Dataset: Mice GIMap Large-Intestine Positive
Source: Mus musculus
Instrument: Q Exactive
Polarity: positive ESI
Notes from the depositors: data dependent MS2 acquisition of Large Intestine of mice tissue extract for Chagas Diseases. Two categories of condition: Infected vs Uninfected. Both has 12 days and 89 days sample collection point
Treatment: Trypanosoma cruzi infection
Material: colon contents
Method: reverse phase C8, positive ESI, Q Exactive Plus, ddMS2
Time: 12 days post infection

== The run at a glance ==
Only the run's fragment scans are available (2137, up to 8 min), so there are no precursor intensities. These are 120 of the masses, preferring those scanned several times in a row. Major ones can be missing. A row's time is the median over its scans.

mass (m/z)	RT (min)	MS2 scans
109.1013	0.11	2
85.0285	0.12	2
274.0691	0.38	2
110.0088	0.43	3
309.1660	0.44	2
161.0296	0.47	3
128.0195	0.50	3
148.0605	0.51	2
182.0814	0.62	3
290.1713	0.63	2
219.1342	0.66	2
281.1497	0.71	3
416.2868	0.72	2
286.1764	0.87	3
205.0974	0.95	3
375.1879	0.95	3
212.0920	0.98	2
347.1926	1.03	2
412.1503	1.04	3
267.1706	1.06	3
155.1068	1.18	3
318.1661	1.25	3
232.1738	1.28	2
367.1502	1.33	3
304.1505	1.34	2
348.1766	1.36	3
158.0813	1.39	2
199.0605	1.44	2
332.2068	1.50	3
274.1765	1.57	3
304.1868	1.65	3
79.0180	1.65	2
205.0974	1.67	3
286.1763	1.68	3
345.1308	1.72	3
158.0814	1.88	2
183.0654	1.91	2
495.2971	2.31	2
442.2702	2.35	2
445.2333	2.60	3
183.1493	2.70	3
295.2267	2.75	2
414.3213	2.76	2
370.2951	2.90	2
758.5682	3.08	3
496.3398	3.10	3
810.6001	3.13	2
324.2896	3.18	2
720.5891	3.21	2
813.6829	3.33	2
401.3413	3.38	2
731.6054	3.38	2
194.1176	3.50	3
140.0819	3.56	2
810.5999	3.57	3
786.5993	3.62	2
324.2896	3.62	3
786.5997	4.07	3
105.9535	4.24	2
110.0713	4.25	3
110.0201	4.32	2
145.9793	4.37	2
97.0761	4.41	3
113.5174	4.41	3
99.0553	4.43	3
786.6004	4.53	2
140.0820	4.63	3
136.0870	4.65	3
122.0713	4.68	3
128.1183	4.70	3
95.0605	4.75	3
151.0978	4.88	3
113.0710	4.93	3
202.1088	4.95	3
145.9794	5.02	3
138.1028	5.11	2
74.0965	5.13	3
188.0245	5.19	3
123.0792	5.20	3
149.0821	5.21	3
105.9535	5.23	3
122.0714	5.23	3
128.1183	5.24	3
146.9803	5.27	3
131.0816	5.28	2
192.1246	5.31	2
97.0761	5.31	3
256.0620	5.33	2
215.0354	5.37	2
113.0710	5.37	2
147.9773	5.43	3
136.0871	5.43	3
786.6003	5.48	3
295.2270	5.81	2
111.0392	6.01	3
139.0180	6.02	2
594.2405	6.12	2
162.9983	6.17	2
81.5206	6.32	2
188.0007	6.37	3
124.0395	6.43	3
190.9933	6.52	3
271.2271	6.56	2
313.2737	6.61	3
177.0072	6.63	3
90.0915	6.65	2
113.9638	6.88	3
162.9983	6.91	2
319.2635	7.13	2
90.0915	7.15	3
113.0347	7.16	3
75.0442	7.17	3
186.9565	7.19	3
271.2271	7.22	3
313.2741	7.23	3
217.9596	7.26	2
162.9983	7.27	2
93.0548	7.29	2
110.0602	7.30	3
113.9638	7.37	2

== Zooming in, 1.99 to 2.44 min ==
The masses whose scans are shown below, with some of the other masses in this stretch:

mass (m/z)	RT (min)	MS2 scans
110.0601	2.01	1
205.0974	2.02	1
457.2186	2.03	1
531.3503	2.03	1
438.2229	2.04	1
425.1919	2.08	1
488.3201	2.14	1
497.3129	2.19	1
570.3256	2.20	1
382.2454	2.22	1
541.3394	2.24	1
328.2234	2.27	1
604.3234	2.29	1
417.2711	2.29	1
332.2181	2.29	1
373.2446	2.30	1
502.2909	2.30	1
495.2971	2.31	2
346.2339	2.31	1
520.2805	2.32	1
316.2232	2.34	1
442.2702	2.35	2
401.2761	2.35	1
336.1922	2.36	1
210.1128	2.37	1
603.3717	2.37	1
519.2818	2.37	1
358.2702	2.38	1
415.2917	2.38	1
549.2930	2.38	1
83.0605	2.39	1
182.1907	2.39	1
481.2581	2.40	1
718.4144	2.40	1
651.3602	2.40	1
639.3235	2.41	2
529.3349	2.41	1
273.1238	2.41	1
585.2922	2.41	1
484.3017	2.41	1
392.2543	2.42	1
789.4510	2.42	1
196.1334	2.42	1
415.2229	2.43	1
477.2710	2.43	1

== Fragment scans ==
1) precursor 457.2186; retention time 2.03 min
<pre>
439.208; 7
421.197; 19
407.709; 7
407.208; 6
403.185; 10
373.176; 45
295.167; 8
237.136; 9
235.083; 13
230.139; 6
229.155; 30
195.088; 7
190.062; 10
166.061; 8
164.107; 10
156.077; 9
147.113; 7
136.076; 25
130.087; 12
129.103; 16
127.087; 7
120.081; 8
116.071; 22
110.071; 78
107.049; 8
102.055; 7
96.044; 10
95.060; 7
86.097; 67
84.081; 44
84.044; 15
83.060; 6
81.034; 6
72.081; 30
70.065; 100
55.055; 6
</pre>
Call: Precursor loses 2 H2O to 421.197. Low-mass fragments fit 164.107 C10H14NO+, 156.077 C6H10N3O2+, 147.113 C6H15N2O2+, 136.076 C8H10NO+, 130.087 C6H12NO2+, 129.103 C6H13N2O+, 127.087 C6H11N2O+, 120.081 C8H10N+, 116.071 C5H10NO2+, 110.071 C5H8N3+, 107.049 C7H7O+, 102.055 C4H8NO2+, 96.044 C5H6NO+, 95.060 C5H7N2+, 86.097 C5H12N+, 84.081 C5H10N+, 84.044 C4H6NO+, 83.060 C4H7N2+, 81.034 C5H5O+, 72.081 C4H10N+, 70.065 C4H8N+, 55.055 C4H7+. Often a marker: 136.076 (tyrosine immonium), 110.071 (histidine immonium), 86.097 (leucine or isoleucine immonium); isomers are possible. Formula candidates: C22H29N6O5+, score 0.09. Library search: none.

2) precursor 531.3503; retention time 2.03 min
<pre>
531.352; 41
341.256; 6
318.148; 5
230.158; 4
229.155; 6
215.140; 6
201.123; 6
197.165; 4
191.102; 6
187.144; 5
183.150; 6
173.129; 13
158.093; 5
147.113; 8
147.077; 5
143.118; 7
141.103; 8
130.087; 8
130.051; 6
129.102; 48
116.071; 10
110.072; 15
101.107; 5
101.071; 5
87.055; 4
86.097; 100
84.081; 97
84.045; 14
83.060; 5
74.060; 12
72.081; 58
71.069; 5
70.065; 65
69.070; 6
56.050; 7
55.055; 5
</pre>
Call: Likely formula C24H46N6O7 ([M+H]+, ion C24H47N6O7+). Likely class: Carboxylic acids and derivatives.
Assigned peaks: 531.352: C24H47N6O7+ (precursor); 341.256: C17H33N4O3+; 229.155: C11H21N2O3+; 215.140: C10H19N2O3+; 201.123: C9H17N2O3+; 197.165: C11H21N2O+; 191.102: C7H15N2O4+; 187.144: C9H19N2O2+; 183.150: C10H19N2O+; 173.129: C8H17N2O2+; 158.093: C6H12N3O2+; 147.113: C6H15N2O2+; 147.077: C5H11N2O3+; 143.118: C7H15N2O+; 141.103: C7H13N2O+; 130.087: C6H12NO2+; 130.051: C5H8NO3+; 129.102: C6H13N2O+; 116.071: C5H10NO2+; 110.072: C5H8N3+; 101.107: C5H13N2+; 101.071: C4H9N2O+; 87.055: C3H7N2O+; 86.097: C5H12N+; 84.081: C5H10N+; 84.045: C4H6NO+; 83.060: C4H7N2+; 74.060: C3H8NO+; 72.081: C4H10N+; 70.065: C4H8N+; 69.070: C5H9+; 56.050: C3H6N+; 55.055: C4H7+

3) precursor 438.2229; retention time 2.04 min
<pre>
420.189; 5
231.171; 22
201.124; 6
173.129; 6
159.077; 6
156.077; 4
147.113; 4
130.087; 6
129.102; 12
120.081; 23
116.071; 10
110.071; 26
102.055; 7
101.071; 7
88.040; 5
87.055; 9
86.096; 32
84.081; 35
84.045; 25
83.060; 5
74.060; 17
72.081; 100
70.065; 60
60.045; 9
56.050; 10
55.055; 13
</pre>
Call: Low-mass fragments fit 173.129 C8H17N2O2+, 159.077 C6H11N2O3+, 130.087 C6H12NO2+, 129.102 C6H13N2O+, 120.081 C8H10N+, 116.071 C5H10NO2+, 110.071 C5H8N3+, 102.055 C4H8NO2+, 101.071 C4H9N2O+, 87.055 C3H7N2O+, 86.096 C5H12N+, 84.081 C5H10N+, 84.045 C4H6NO+, 83.060 C4H7N2+, 74.060 C3H8NO+, 72.081 C4H10N+, 70.065 C4H8N+, 60.045 C2H6NO+, 56.050 C3H6N+, 55.055 C4H7+. Often a marker: 120.081 (phenylalanine immonium), 110.071 (histidine immonium), 86.096 (leucine or isoleucine immonium); isomers are possible. Formula candidates: C21H32N3O7+, score 0.24. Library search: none.

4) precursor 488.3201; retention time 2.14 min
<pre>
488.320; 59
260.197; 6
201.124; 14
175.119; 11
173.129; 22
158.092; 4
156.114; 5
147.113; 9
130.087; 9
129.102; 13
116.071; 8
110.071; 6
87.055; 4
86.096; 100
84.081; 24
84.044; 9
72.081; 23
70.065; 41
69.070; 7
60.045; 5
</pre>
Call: Low-mass fragments fit 173.129 C8H17N2O2+, 147.113 C6H15N2O2+, 130.087 C6H12NO2+, 129.102 C6H13N2O+, 116.071 C5H10NO2+, 110.071 C5H8N3+, 86.096 C5H12N+, 84.081 C5H10N+, 84.044 C4H6NO+, 72.081 C4H10N+, 70.065 C4H8N+, 69.070 C5H9+, 60.045 C2H6NO+. Often a marker: 86.096 (leucine or isoleucine immonium), 84.081 (lysine or pipecolate immonium), 70.065 (proline immonium); isomers are possible. Formula: undetermined. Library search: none.

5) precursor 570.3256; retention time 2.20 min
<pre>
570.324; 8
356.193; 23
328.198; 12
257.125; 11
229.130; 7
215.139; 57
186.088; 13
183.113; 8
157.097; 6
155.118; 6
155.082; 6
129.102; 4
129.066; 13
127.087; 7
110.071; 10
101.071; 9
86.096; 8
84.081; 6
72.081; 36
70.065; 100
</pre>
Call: Best ion formula, uncertain: C25H44N7O8+.
Assigned peaks: 570.324: C25H44N7O8+ (precursor); 356.193: C15H26N5O5+; 257.125: C10H17N4O4+; 229.130: C9H17N4O3+; 215.139: C10H19N2O3+; 186.088: C7H12N3O3+; 183.113: C9H15N2O2+; 157.097: C7H13N2O2+; 155.118: C8H15N2O+; 155.082: C7H11N2O2+; 129.102: C6H13N2O+; 129.066: C5H9N2O2+; 127.087: C6H11N2O+; 110.071: C5H8N3+; 101.071: C4H9N2O+; 86.096: C5H12N+; 84.081: C5H10N+; 72.081: C4H10N+; 70.065: C4H8N+

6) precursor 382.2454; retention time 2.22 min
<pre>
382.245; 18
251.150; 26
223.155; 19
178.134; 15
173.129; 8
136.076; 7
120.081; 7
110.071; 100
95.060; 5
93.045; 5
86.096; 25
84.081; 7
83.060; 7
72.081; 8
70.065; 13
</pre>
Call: Likely formula C18H31N5O4 ([M+H]+, ion C18H32N5O4+).
Structure candidates for C18H31N5O4 [M+H]+, most likely first: CC(C)CC(N)C(=O)NC(Cc1cnc[nH]1)C(=O)NC(CC(C)C)C(=O)O, p=0.15; CCC(C)C(NC(=O)C(Cc1cnc[nH]1)NC(=O)C(N)CC(C)C)C(=O)O, p=0.09; CCC(C)C(N)C(=O)NC(Cc1cnc[nH]1)C(=O)NC(CC(C)C)C(=O)O, p=0.05; CCC(C)C(N)C(=O)NC(Cc1cnc[nH]1)C(=O)NC(C(=O)O)C(C)CC, p=0.04; not listed, p=0.67
Assigned peaks: 382.245: C18H32N5O4+ (precursor); 251.150: C12H19N4O2+; 223.155: C11H19N4O+; 178.134: C10H16N3+; 173.129: C8H17N2O2+; 136.076: C8H10NO+; 120.081: C8H10N+; 110.071: C5H8N3+; 95.060: C5H7N2+; 93.045: C5H5N2+; 86.096: C5H12N+; 84.081: C5H10N+; 83.060: C4H7N2+; 72.081: C4H10N+; 70.065: C4H8N+

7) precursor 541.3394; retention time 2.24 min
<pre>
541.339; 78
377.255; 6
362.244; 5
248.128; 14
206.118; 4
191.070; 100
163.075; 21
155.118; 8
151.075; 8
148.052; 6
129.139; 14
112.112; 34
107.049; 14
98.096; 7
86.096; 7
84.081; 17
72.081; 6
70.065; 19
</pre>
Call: Likely formula C30H44N4O5 ([M+H]+, ion C30H45N4O5+).
Assigned peaks: 541.339: C30H45N4O5+ (precursor); 377.255: C20H33N4O3+; 362.244: C20H32N3O3+; 248.128: C14H18NO3+; 206.118: C12H16NO2+; 191.070: C11H11O3+; 163.075: C10H11O2+; 155.118: C8H15N2O+; 151.075: C9H11O2+; 129.139: C7H17N2+; 112.112: C7H14N+; 107.049: C7H7O+; 98.096: C6H12N+; 86.096: C5H12N+; 84.081: C5H10N+; 72.081: C4H10N+; 70.065: C4H8N+

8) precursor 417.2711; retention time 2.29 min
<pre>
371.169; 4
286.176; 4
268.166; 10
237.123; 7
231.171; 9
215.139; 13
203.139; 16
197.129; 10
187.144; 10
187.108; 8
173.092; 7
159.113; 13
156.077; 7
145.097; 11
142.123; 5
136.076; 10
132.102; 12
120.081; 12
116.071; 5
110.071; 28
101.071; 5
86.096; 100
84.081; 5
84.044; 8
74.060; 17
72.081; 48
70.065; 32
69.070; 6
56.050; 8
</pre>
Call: Likely formula C19H36N4O6 ([M+H]+, ion C19H37N4O6+).
Assigned peaks: 286.176: C13H24N3O4+; 268.166: C13H22N3O3+; 231.171: C11H23N2O3+; 215.139: C10H19N2O3+; 203.139: C9H19N2O3+; 197.129: C10H17N2O2+; 187.144: C9H19N2O2+; 187.108: C8H15N2O3+; 173.092: C7H13N2O3+; 159.113: C7H15N2O2+; 156.077: C6H10N3O2+; 145.097: C6H13N2O2+; 142.123: C8H16NO+; 136.076: C8H10NO+; 132.102: C6H14NO2+; 120.081: C8H10N+; 116.071: C5H10NO2+; 110.071: C5H8N3+; 101.071: C4H9N2O+; 86.096: C5H12N+; 84.081: C5H10N+; 84.044: C4H6NO+; 74.060: C3H8NO+; 72.081: C4H10N+; 70.065: C4H8N+; 69.070: C5H9+; 56.050: C3H6N+

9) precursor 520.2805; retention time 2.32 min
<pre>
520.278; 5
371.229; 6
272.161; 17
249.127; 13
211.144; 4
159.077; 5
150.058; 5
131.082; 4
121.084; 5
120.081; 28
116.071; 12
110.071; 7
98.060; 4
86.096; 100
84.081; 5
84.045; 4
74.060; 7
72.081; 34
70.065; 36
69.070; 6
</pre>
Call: Low-mass fragments fit 159.077 C6H11N2O3+, 120.081 C8H10N+, 116.071 C5H10NO2+, 110.071 C5H8N3+, 86.096 C5H12N+, 74.060 C3H8NO+, 72.081 C4H10N+, 70.065 C4H8N+, 69.070 C5H9+. Often a marker: 120.081 (phenylalanine immonium), 86.096 (leucine or isoleucine immonium), 70.065 (proline immonium); isomers are possible. Formula candidates: C30H38N3O5+, score 0.27; C22H42N5O7S+, score 0.17. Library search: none.

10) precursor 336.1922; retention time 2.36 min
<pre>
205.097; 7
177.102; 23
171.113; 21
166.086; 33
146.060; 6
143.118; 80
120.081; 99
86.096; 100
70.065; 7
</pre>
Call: Tentatively Gly-Leu-Phe, CC(C)CC(NC(=O)CN)C(=O)NC(Cc1ccccc1)C(=O)O or a related isomer (C17H25N3O4, [M+H]+).
Structure candidates for C17H25N3O4 [M+H]+, most likely first: Gly-Leu-Phe, CC(C)CC(NC(=O)CN)C(=O)NC(Cc1ccccc1)C(=O)O, p=0.29; Gly-Phe-Leu, CC(C)CC(NC(=O)C(Cc1ccccc1)NC(=O)CN)C(=O)O, p=0.05; Gly-Phe-Ile, CCC(C)C(NC(=O)C(Cc1ccccc1)NC(=O)CN)C(=O)O, p=0.05; Gly-Ile-Phe, CCC(C)C(NC(=O)CN)C(=O)NC(Cc1ccccc1)C(=O)O, p=0.05; not listed, p=0.56
Assigned peaks: 205.097: C11H13N2O2+; 177.102: C10H13N2O+; 171.113: C8H15N2O2+; 166.086: C9H12NO2+; 146.060: C9H8NO+; 143.118: C7H15N2O+; 120.081: C8H10N+; 86.096: C5H12N+; 70.065: C4H8N+

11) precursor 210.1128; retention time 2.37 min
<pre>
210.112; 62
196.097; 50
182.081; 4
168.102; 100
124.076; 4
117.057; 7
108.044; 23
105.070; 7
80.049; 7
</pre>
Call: [M+H]+ of C11H15NO3; best candidate, uncertain: methyl 5-[(3S)-3-hydroxybutyl]pyridine-2-carboxylate, COC(=O)c1ccc(CCC(C)O)cn1. Likely class: Pyridines and derivatives.
Structure candidates for C11H15NO3 [M+H]+, most likely first: methyl 5-[(3S)-3-hydroxybutyl]pyridine-2-carboxylate, COC(=O)c1ccc(CCC(C)O)cn1, p=0.50; not listed, p=0.50
Assigned peaks: 210.112: C11H16NO3+ (precursor); 196.097: C10H14NO3+ (loss of CH2); 182.081: C9H12NO3+ (loss of C2H4); 168.102: C9H14NO2+ (loss of C2H2O); 124.076: C7H10NO+ (loss of C4H6O2); 108.044: C6H6NO+; 105.070: C8H9+; 80.049: C5H6N+

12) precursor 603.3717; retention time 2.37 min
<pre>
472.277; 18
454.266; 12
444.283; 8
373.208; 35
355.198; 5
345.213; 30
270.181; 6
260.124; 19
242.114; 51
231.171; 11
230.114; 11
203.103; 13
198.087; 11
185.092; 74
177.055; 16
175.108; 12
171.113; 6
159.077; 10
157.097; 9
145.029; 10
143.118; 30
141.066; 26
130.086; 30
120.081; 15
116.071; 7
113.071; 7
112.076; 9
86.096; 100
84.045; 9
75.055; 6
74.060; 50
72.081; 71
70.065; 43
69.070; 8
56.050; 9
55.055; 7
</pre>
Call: Best ion formula, uncertain: C27H51N6O9+.
Assigned peaks: 472.277: C21H38N5O7+; 454.266: C21H36N5O6+; 444.283: C20H38N5O6+; 373.208: C16H29N4O6+; 345.213: C15H29N4O5+; 270.181: C13H24N3O3+; 260.124: C10H18N3O5+; 242.114: C10H16N3O4+; 231.171: C11H23N2O3+; 230.114: C9H16N3O4+; 203.103: C8H15N2O4+; 198.087: C8H12N3O3+; 185.092: C8H13N2O3+; 177.055: C10H9O3+; 175.108: C7H15N2O3+; 171.113: C8H15N2O2+; 159.077: C6H11N2O3+; 157.097: C7H13N2O2+; 145.029: C9H5O2+; 143.118: C7H15N2O+; 141.066: C6H9N2O2+; 130.086: C6H12NO2+; 120.081: C8H10N+; 116.071: C5H10NO2+; 113.071: C5H9N2O+; 112.076: C6H10NO+; 86.096: C5H12N+; 84.045: C4H6NO+; 75.055: C2H7N2O+; 74.060: C3H8NO+; 72.081: C4H10N+; 70.065: C4H8N+; 69.070: C5H9+; 56.050: C3H6N+; 55.055: C4H7+

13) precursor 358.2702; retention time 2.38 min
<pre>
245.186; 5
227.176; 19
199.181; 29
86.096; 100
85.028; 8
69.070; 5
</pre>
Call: Likely formula C18H35N3O4 ([M+H]+, ion C18H36N3O4+).
Structure candidates for C18H35N3O4 [M+H]+, most likely first: Leu-leu-leu, CC(C)CC(N)C(=O)NC(CC(C)C)C(=O)NC(CC(C)C)C(=O)O, p=0.15; Ile-Ile-Ile, CCC(C)C(N)C(=O)NC(C(=O)NC(C(=O)O)C(C)CC)C(C)CC, p=0.04; not listed, p=0.81
Assigned peaks: 245.186: C12H25N2O3+; 227.176: C12H23N2O2+; 199.181: C11H23N2O+; 86.096: C5H12N+; 85.028: C4H5O2+; 69.070: C5H9+

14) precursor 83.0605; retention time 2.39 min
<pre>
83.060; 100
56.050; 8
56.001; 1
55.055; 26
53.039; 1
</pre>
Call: Likely formula C4H6N2 ([M+H]+, ion C4H7N2+).

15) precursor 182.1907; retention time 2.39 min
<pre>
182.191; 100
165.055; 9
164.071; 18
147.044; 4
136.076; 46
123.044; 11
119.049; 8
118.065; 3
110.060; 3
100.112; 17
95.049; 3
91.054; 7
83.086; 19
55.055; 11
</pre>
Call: C12H23N, seen as [M+H]+; assigned to Dicyclohexylamine, C1CCC(NC2CCCCC2)CC1.

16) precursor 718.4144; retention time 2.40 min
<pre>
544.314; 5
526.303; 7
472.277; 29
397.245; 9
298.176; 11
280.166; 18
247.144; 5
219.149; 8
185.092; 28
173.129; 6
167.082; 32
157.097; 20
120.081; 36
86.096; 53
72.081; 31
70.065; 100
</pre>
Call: Likely formula C35H55N7O9 ([M+H]+, ion C35H56N7O9+).
Assigned peaks: 544.314: C28H42N5O6+; 472.277: C21H38N5O7+; 298.176: C14H24N3O4+; 280.166: C14H22N3O3+; 247.144: C14H19N2O2+; 219.149: C13H19N2O+; 185.092: C8H13N2O3+; 173.129: C8H17N2O2+; 167.082: C8H11N2O2+; 157.097: C7H13N2O2+; 120.081: C8H10N+; 86.096: C5H12N+; 72.081: C4H10N+; 70.065: C4H8N+

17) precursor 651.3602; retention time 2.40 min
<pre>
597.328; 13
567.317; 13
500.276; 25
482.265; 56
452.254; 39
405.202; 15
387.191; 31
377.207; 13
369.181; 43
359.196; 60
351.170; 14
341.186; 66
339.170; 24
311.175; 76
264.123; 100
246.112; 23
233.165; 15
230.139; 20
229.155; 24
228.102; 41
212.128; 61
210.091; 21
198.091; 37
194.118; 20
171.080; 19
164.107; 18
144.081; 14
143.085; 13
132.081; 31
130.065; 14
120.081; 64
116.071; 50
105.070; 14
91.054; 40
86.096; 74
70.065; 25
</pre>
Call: Best ion formula, uncertain: C32H51N4O10+.
Assigned peaks: 597.328: C32H45N4O7+ (loss of 3 H2O); 500.276: C27H38N3O6+; 482.265: C29H38O6+•; 405.202: C21H29N2O6+; 387.191: C21H27N2O5+; 377.207: C20H29N2O5+; 369.181: C21H25N2O4+; 359.196: C20H27N2O4+; 351.170: C21H23N2O3+; 341.186: C20H25N2O3+; 339.170: C20H23N2O3+; 311.175: C19H23N2O2+; 264.123: C14H18NO4+; 246.112: C14H16NO3+; 233.165: C14H21N2O+; 230.139: C11H20NO4+; 229.155: C11H21N2O3+; 228.102: C14H14NO2+; 212.128: C11H18NO3+; 210.091: C14H12NO+; 198.091: C13H12NO+; 194.118: C11H16NO2+; 171.080: C12H11O+; 164.107: C10H14NO+; 144.081: C10H10N+; 143.085: C11H11+; 132.081: C9H10N+; 130.065: C9H8N+; 120.081: C8H10N+; 116.071: C5H10NO2+; 105.070: C8H9+; 91.054: C7H7+; 86.096: C5H12N+; 70.065: C4H8N+

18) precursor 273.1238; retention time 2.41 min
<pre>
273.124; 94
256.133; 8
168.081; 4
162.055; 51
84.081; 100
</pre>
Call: Best ion formula, uncertain: C15H17N2O3+.
Structure candidates for C15H16N2O3 [M+H]+, most likely first: N-(2-oxochromen-6-yl)piperidine-2-carboxamide, O=C(Nc1ccc2oc(=O)ccc2c1)C1CCCCN1, p=0.07; 1-oxo-2-[(3S)-2-oxoazepan-3-yl]-3H-isoindole-4-carbaldehyde, O=Cc1cccc2c1CN(C1CCCCNC1=O)C2=O, p=0.04; 4-methyl-2-[(3S)-2-oxoazepan-3-yl]isoindole-1,3-dione, Cc1cccc2c1C(=O)N(C1CCCCNC1=O)C2=O, p=0.03; not listed, p=0.86
Assigned peaks: 273.124: C15H17N2O3+ (precursor); 168.081: C12H10N+; 162.055: C9H8NO2+; 84.081: C5H10N+

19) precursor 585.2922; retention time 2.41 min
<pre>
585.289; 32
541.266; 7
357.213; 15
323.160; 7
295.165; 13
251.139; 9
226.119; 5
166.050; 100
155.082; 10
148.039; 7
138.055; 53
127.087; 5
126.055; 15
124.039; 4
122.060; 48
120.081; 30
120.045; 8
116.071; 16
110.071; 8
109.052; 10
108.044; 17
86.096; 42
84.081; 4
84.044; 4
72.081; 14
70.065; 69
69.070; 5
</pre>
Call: Low-mass fragments fit 155.082 C7H11N2O2+, 138.055 C7H8NO2+, 126.055 C6H8NO2+, 122.060 C7H8NO+, 120.081 C8H10N+, 116.071 C5H10NO2+, 110.071 C5H8N3+, 108.044 C6H6NO+, 86.096 C5H12N+, 72.081 C4H10N+, 70.065 C4H8N+. Often a marker: 120.081 (phenylalanine immonium), 86.096 (leucine or isoleucine immonium), 70.065 (proline immonium); isomers are possible. Formula candidates: C30H41N4O8+, score 0.10. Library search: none.

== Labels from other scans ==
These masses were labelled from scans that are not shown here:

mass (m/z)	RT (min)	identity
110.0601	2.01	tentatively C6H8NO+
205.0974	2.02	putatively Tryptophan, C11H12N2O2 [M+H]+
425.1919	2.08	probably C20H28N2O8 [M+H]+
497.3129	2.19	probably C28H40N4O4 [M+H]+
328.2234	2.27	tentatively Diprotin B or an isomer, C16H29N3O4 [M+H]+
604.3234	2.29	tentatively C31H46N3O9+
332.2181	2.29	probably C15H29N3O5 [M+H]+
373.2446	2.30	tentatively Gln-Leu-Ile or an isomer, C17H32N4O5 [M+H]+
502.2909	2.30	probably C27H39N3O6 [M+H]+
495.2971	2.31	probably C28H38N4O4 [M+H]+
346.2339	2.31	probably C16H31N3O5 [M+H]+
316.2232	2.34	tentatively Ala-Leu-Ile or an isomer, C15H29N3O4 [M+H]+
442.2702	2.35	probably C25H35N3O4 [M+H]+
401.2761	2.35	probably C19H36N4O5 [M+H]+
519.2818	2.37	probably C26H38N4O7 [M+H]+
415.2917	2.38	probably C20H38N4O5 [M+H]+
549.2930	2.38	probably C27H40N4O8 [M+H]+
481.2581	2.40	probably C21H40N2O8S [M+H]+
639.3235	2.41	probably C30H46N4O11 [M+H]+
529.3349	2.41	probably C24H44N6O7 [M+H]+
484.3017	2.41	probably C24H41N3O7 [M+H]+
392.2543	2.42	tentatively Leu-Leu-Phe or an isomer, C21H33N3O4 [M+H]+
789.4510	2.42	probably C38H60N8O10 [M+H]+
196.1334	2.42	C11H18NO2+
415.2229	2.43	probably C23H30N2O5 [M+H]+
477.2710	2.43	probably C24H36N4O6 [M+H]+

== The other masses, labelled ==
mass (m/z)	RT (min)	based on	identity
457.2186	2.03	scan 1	no label
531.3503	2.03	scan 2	probably C24H46N6O7 [M+H]+
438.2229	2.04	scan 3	no label
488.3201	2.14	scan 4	no label
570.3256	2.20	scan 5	tentatively C25H44N7O8+
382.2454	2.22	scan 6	probably C18H31N5O4 [M+H]+
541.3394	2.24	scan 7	probably C30H44N4O5 [M+H]+
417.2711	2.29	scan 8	probably C19H36N4O6 [M+H]+
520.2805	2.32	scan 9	no label
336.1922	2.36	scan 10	tentatively Gly-Leu-Phe or an isomer, C17H25N3O4 [M+H]+
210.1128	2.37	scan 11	tentatively methyl 5-[(3S)-3-hydroxybutyl]pyridine-2-carboxylate, C11H15NO3 [M+H]+
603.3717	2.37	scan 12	tentatively C27H51N6O9+
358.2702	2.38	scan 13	probably C18H35N3O4 [M+H]+
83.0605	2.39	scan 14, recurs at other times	probably C4H6N2 [M+H]+ (perhaps background, or a peak's tail)
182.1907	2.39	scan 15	likely Dicyclohexylamine, C12H23N [M+H]+, usually a lab contaminant
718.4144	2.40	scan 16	probably C35H55N7O9 [M+H]+
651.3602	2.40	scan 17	tentatively C32H51N4O10+
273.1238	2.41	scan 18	tentatively C15H17N2O3+
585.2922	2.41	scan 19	no label